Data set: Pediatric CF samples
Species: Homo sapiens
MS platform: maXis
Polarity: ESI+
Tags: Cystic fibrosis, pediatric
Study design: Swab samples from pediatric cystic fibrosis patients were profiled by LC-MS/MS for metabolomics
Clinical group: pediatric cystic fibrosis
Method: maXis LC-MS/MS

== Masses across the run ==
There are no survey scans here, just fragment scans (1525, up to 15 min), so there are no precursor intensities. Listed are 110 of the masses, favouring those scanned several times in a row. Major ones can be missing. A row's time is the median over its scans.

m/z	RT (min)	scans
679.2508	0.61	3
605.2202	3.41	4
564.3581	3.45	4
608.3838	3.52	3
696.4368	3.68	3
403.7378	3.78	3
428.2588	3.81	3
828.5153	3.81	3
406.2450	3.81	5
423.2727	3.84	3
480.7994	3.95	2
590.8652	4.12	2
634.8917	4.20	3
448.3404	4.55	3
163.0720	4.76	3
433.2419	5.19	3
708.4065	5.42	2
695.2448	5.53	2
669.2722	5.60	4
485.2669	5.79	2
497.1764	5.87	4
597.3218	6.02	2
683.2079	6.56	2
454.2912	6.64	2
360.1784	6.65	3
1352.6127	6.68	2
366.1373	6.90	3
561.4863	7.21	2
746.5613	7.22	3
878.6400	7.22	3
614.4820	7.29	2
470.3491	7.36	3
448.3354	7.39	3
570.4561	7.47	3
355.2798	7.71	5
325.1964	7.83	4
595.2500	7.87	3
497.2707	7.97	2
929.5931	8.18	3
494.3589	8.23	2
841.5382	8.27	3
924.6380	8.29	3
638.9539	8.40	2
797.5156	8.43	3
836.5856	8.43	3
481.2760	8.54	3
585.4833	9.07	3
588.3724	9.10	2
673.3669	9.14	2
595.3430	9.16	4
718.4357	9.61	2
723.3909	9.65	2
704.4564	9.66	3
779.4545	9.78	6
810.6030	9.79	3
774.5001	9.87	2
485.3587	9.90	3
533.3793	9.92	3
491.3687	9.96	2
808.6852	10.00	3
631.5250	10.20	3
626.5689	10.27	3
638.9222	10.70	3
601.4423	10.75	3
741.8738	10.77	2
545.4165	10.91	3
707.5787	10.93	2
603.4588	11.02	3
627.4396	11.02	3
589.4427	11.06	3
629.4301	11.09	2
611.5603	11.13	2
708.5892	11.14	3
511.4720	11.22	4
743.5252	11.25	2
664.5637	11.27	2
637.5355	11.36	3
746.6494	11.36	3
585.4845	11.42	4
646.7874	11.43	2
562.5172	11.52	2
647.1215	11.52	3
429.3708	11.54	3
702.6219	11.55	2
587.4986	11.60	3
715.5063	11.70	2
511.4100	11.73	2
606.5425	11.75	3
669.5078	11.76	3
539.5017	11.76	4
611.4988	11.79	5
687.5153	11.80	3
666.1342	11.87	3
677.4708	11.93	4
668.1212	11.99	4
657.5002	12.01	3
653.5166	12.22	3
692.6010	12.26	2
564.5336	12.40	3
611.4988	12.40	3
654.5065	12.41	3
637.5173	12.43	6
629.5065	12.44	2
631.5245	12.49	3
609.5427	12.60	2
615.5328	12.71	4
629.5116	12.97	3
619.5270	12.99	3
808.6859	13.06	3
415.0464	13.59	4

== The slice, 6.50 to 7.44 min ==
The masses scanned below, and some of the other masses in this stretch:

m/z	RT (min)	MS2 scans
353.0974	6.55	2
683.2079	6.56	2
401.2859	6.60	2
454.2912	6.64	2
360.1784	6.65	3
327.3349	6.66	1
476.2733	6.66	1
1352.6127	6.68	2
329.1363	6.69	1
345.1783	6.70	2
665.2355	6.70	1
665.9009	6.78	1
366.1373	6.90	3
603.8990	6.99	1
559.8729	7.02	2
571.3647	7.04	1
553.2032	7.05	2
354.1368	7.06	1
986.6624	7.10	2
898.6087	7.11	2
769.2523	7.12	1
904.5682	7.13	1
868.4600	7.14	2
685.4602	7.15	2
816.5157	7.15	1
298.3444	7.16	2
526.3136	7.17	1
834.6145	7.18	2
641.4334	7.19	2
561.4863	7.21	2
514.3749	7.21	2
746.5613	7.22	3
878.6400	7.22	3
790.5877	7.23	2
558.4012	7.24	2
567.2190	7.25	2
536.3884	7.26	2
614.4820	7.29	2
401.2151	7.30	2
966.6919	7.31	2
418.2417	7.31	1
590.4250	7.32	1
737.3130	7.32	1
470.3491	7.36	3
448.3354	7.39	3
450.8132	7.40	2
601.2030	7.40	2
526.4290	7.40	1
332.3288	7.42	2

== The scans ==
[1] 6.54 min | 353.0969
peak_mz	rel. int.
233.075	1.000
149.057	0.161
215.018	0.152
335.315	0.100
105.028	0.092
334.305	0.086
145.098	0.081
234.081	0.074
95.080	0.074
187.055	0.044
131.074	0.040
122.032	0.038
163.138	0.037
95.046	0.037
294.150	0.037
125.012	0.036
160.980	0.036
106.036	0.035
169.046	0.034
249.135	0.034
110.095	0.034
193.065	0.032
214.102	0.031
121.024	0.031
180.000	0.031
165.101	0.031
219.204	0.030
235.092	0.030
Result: Tentative composition C18H18NaO6+. Another ion of the same compound would help confirm this. Much of the strong signal is not assigned to this ion.

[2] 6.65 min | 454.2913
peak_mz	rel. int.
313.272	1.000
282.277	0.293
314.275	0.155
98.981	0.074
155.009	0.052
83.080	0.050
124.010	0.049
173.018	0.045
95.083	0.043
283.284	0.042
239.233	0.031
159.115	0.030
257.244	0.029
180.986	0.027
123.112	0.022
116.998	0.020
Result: Level 3: LPE 16:0 | C21H44NO7P | [M+H]+. The spectrum gives chain length, not branching or attachment site.
Peaks:
155.009 C3H8O5P+
282.277 C18H36NO+ (loss of C3H9O6P)
313.272 C19H37O3+ (loss of C2H8NO4P)

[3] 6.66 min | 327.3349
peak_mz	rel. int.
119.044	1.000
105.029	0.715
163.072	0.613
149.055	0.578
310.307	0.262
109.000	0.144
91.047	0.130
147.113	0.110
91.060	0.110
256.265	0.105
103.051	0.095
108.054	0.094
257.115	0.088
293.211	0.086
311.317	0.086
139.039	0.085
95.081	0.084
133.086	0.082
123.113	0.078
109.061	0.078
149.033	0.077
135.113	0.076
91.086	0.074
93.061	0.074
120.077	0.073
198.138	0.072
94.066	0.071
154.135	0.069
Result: Low-mass fragments fit 91.086 C3H11N2O+. Formula: undetermined. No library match.

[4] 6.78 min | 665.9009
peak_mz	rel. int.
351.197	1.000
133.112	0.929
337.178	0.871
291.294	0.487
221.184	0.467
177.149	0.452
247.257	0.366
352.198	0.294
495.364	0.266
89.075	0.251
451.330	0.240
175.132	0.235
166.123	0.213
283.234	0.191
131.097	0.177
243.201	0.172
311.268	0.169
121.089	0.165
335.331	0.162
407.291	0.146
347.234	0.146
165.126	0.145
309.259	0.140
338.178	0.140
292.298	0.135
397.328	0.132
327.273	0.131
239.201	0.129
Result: Low-mass fragments fit 166.123 C10H16NO+. Formula: undetermined. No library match.

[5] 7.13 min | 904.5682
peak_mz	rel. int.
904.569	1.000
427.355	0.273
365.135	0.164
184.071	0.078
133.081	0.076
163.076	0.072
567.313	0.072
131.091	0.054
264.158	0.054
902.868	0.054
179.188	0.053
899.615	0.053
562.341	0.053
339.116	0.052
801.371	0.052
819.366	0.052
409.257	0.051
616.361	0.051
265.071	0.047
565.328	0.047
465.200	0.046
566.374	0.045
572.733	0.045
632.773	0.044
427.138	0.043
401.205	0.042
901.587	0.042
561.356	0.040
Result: Tentative composition C50H83NO11P+. Confidence 0.58.
Structure candidates for C50H82NO11P [M+H]+, most likely first:
CCC=CCC(O)C=CC=CCC=CC=CC(O)C=CCCCC(=O)OCC(COP(=O)([O-])OCC[N+](C)(C)C)OC(=O)CCCCCCCCc1oc(CCCCC)c(C)c1C, p=0.05
CCC=CCC(O)C=CC=CCC=CC=CC(O)C=CCCCC(=O)OCC(COP(=O)([O-])OCC[N+](C)(C)C)OC(=O)CCCCCCCCCCc1oc(CCC)c(C)c1C, p=0.04
CCC=CCC(O)C=CC=CC=CC(O)CC=CCC=CCCC(=O)OCC(COP(=O)([O-])OCC[N+](C)(C)C)OC(=O)CCCCCCCCCCc1oc(CCC)c(C)c1C, p=0.03
something else, p=0.88
Peaks:
264.158 C15H22NO3+
265.071 C13H13O6+
339.116 C27H15+
365.135 C15H26O8P+
401.205 C19H31NO8+•
409.257 C23H37O6+
427.138 C23H23O8+
427.355 C29H47O2+
465.200 C24H34O7P+
562.341 C32H51O6P+•
565.328 C31H50O7P+
566.374 C35H53NO3P+
616.361 C31H55NO9P+
904.569 C50H83NO11P+ precursor

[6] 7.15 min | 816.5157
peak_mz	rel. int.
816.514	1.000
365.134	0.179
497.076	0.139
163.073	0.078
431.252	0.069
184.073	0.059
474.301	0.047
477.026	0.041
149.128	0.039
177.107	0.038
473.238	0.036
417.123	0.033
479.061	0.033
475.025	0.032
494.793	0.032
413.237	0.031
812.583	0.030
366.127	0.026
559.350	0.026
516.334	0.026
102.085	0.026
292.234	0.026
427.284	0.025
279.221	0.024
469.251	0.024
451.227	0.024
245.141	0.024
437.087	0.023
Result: Tentative composition C46H75NO9P+. A better scan would help confirm this.

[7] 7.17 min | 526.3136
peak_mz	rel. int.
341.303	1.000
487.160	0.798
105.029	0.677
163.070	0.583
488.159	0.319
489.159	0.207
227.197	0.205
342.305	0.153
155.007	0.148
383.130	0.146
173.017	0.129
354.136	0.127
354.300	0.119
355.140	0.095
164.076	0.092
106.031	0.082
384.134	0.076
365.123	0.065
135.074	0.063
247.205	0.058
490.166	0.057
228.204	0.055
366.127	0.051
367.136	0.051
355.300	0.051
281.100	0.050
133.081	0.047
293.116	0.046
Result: Probably LPS 18:0, C24H48NO9P, as [M+H]+. Much of the strong signal is not assigned to this ion.

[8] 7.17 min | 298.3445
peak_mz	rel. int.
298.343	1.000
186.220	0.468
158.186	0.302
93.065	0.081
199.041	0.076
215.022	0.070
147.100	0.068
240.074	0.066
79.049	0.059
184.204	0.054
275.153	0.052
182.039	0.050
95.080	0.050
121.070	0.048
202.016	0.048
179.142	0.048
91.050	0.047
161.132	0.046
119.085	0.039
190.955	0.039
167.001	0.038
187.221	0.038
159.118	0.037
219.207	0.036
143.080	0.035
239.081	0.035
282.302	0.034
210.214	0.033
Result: Formula: undetermined. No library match.

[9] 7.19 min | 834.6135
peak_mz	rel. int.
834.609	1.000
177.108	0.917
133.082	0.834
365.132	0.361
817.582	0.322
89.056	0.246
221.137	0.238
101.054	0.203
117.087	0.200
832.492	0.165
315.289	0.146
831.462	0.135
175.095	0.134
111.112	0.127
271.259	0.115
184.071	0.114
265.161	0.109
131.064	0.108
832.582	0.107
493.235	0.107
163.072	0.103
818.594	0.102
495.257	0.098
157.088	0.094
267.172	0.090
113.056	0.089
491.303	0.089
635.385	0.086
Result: Tentative composition C41H88NO15+. Much of the strong signal is not assigned to this ion.

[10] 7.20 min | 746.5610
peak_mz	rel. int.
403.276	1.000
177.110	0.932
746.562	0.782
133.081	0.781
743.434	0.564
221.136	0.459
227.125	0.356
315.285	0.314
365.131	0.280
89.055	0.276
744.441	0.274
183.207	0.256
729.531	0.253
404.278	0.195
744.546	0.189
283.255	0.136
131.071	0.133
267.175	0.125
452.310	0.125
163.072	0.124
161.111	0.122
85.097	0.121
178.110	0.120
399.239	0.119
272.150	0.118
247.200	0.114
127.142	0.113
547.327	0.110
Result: Tentative composition C37H80NO13+. A better scan would help confirm this. Much of the strong signal is not assigned to this ion.

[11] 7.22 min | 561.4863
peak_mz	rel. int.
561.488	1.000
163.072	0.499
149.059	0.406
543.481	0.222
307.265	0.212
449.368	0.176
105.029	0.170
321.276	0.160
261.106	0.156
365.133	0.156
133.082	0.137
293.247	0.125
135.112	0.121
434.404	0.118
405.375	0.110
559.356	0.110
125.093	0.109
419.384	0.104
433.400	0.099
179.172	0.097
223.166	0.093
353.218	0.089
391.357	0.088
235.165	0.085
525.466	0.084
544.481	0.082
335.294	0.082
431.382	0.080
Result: Tentative composition C36H65O4+. A better scan would help confirm this.

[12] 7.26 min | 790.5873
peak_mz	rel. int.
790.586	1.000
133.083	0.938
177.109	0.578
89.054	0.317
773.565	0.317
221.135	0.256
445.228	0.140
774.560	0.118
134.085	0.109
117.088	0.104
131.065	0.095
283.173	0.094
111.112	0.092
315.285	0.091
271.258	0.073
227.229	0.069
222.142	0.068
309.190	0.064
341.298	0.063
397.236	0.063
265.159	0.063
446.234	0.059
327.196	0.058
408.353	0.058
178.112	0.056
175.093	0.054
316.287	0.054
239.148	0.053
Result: Tentative composition C39H84NO14+. A better scan would help confirm this. Much of the strong signal is not assigned to this ion.

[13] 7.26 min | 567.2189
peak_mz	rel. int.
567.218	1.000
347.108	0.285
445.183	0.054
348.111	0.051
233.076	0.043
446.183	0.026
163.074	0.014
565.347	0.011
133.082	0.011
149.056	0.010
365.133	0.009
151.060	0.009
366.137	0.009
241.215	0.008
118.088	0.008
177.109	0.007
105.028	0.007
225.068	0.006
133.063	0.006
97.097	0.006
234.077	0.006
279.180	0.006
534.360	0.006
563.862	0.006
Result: Likely formula C29H36O10 ([M+Na]+, ion C29H36NaO10+). Confidence 0.80.
Peaks:
347.108 C16H20NaO7+
567.218 C29H36NaO10+ precursor

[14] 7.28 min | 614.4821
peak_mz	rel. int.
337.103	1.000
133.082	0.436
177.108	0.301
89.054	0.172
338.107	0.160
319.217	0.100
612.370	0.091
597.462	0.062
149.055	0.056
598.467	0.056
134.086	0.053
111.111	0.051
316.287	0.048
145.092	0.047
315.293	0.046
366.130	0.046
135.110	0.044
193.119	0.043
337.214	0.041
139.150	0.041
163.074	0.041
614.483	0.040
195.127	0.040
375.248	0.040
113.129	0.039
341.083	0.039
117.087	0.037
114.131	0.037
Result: Tentative composition C31H68NO10+.

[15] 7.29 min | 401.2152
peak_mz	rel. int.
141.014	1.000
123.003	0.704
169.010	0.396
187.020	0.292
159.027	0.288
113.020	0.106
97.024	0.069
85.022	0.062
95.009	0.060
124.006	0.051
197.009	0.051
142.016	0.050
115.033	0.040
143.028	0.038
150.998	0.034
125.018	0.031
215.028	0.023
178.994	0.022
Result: Likely formula C20H32O8 ([M+H]+, ion C20H33O8+). Much of the strong signal is not assigned to this ion.

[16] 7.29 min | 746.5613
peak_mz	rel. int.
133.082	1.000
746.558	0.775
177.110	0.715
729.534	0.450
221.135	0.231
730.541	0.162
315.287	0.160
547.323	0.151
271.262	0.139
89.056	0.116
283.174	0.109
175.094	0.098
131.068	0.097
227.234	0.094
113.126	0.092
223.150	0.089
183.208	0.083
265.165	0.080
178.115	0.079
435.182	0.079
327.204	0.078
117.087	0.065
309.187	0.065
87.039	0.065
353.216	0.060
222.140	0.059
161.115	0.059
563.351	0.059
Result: Tentative composition C37H80NO13+. A better scan would help confirm this. Much of the strong signal is not assigned to this ion.

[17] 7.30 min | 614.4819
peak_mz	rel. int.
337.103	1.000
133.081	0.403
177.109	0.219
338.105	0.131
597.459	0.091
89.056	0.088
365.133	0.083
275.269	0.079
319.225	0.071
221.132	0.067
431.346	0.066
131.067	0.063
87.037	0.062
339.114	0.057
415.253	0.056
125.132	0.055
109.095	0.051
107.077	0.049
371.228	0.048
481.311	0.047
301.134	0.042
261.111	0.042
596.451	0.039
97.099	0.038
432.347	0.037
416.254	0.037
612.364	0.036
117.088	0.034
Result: Tentative composition C31H68NO10+.

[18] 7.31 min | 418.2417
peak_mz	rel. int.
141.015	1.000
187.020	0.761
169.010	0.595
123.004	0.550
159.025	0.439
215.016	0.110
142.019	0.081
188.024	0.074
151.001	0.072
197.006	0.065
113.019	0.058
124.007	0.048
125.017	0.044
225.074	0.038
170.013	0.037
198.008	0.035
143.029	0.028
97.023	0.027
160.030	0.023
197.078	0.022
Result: Comes out with scan 15, and the two masses fit one molecule, C20H32O8, as [M+H]+ there and [M+NH4]+ here. The ion is then C20H36NO8+.

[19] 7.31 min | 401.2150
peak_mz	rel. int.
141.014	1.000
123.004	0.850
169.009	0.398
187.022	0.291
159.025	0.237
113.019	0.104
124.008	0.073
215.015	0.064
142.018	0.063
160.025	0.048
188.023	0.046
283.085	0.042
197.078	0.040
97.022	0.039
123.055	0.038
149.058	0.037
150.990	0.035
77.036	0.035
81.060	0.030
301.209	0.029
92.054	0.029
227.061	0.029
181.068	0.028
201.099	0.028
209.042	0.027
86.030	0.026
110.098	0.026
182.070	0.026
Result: Likely formula C20H32O8 ([M+H]+, ion C20H33O8+). Much of the strong signal is not assigned to this ion.

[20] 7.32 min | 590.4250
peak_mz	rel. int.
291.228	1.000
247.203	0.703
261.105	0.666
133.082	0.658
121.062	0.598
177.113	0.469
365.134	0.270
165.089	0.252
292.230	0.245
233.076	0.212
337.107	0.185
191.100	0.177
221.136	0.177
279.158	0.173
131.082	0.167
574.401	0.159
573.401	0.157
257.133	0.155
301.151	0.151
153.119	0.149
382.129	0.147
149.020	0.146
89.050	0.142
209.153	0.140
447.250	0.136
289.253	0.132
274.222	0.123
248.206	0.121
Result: The ion is C31H60NO9+. A better scan would help confirm this. Much of the strong signal is not assigned to this ion.

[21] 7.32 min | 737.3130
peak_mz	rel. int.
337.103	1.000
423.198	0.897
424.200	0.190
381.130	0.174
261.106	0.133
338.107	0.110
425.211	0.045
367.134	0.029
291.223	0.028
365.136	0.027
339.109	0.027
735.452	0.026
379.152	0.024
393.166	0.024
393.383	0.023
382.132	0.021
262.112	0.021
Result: Formula: undetermined. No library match.

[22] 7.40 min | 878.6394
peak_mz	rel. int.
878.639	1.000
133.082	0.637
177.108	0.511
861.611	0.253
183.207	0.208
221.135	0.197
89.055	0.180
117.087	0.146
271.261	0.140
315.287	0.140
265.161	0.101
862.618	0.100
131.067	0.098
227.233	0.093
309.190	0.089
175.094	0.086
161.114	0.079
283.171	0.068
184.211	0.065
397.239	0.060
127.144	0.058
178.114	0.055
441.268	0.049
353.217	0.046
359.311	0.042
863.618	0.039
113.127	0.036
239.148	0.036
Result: Tentative composition C43H92NO16+. A better scan would help confirm this. Much of the strong signal is not assigned to this ion.

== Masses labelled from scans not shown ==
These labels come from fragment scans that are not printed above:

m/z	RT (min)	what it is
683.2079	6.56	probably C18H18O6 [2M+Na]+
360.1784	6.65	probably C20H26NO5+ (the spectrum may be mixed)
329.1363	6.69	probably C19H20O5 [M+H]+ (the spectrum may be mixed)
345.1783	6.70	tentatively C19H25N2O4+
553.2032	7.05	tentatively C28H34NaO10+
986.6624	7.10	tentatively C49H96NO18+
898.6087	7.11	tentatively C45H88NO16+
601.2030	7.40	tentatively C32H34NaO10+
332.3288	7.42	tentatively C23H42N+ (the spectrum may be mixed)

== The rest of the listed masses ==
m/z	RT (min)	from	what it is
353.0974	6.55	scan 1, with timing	probably [M+Na]+ of the molecule that gives 683.2079 (C18H18O6)
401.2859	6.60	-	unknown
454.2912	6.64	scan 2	LPE 16:0, C21H44NO7P [M+H]+
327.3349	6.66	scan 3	unknown
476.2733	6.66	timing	probably [M+Na]+ of the molecule that gives 454.2912 (LPE 16:0)
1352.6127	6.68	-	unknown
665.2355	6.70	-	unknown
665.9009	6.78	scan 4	unknown
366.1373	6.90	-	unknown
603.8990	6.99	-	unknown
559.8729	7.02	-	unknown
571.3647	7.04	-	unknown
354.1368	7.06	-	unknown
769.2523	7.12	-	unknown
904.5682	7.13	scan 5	tentatively C50H83NO11P+
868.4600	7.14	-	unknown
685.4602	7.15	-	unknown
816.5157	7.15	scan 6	tentatively C46H75NO9P+
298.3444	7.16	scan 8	unknown
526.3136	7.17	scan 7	likely LPS 18:0, C24H48NO9P [M+H]+ (the spectrum may be mixed)
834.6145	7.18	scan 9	tentatively C41H88NO15+ (the spectrum may be mixed)
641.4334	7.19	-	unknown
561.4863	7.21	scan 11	tentatively C36H65O4+
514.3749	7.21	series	probably a PEG-type polymer or detergent, one of a series 44.026 Da apart in neutral mass
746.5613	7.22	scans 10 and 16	tentatively C37H80NO13+ (the spectrum may be mixed)
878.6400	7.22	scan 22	tentatively C43H92NO16+ (the spectrum may be mixed)
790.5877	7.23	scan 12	tentatively C39H84NO14+ (the spectrum may be mixed)
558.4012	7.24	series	probably a PEG-type polymer or detergent, one of a series 44.026 Da apart in neutral mass
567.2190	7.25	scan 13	probably C29H36O10 [M+Na]+
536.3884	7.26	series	probably a PEG-type polymer or detergent, one of a series 44.026 Da apart in neutral mass
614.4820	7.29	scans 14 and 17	tentatively C31H68NO10+
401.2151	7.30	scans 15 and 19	probably C20H32O8 [M+H]+ (the spectrum may be mixed)
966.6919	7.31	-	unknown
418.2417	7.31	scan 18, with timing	probably [M+NH4]+ of the molecule that gives 401.2151 (C20H32O8)
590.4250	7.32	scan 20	probably C31H60NO9+ (the spectrum may be mixed)
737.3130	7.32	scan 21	unknown
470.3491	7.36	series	probably a PEG-type polymer or detergent, one of a series 44.026 Da apart in neutral mass
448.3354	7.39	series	probably a PEG-type polymer or detergent, one of a series 44.026 Da apart in neutral mass
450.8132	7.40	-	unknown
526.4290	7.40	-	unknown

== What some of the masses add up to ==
- At 6.56 min, 2 masses probably come from one molecule, C18H18O6: 683.2079 [2M+Na]+ and 353.0974 [M+Na]+.
- At 6.64 min, 2 masses probably come from one molecule, LPE 16:0 (C21H44NO7P): 454.2912 [M+H]+ and 476.2733 [M+Na]+.
- At 7.30 min, 2 masses probably come from one molecule, C20H32O8: 401.2151 [M+H]+ and 418.2417 [M+NH4]+.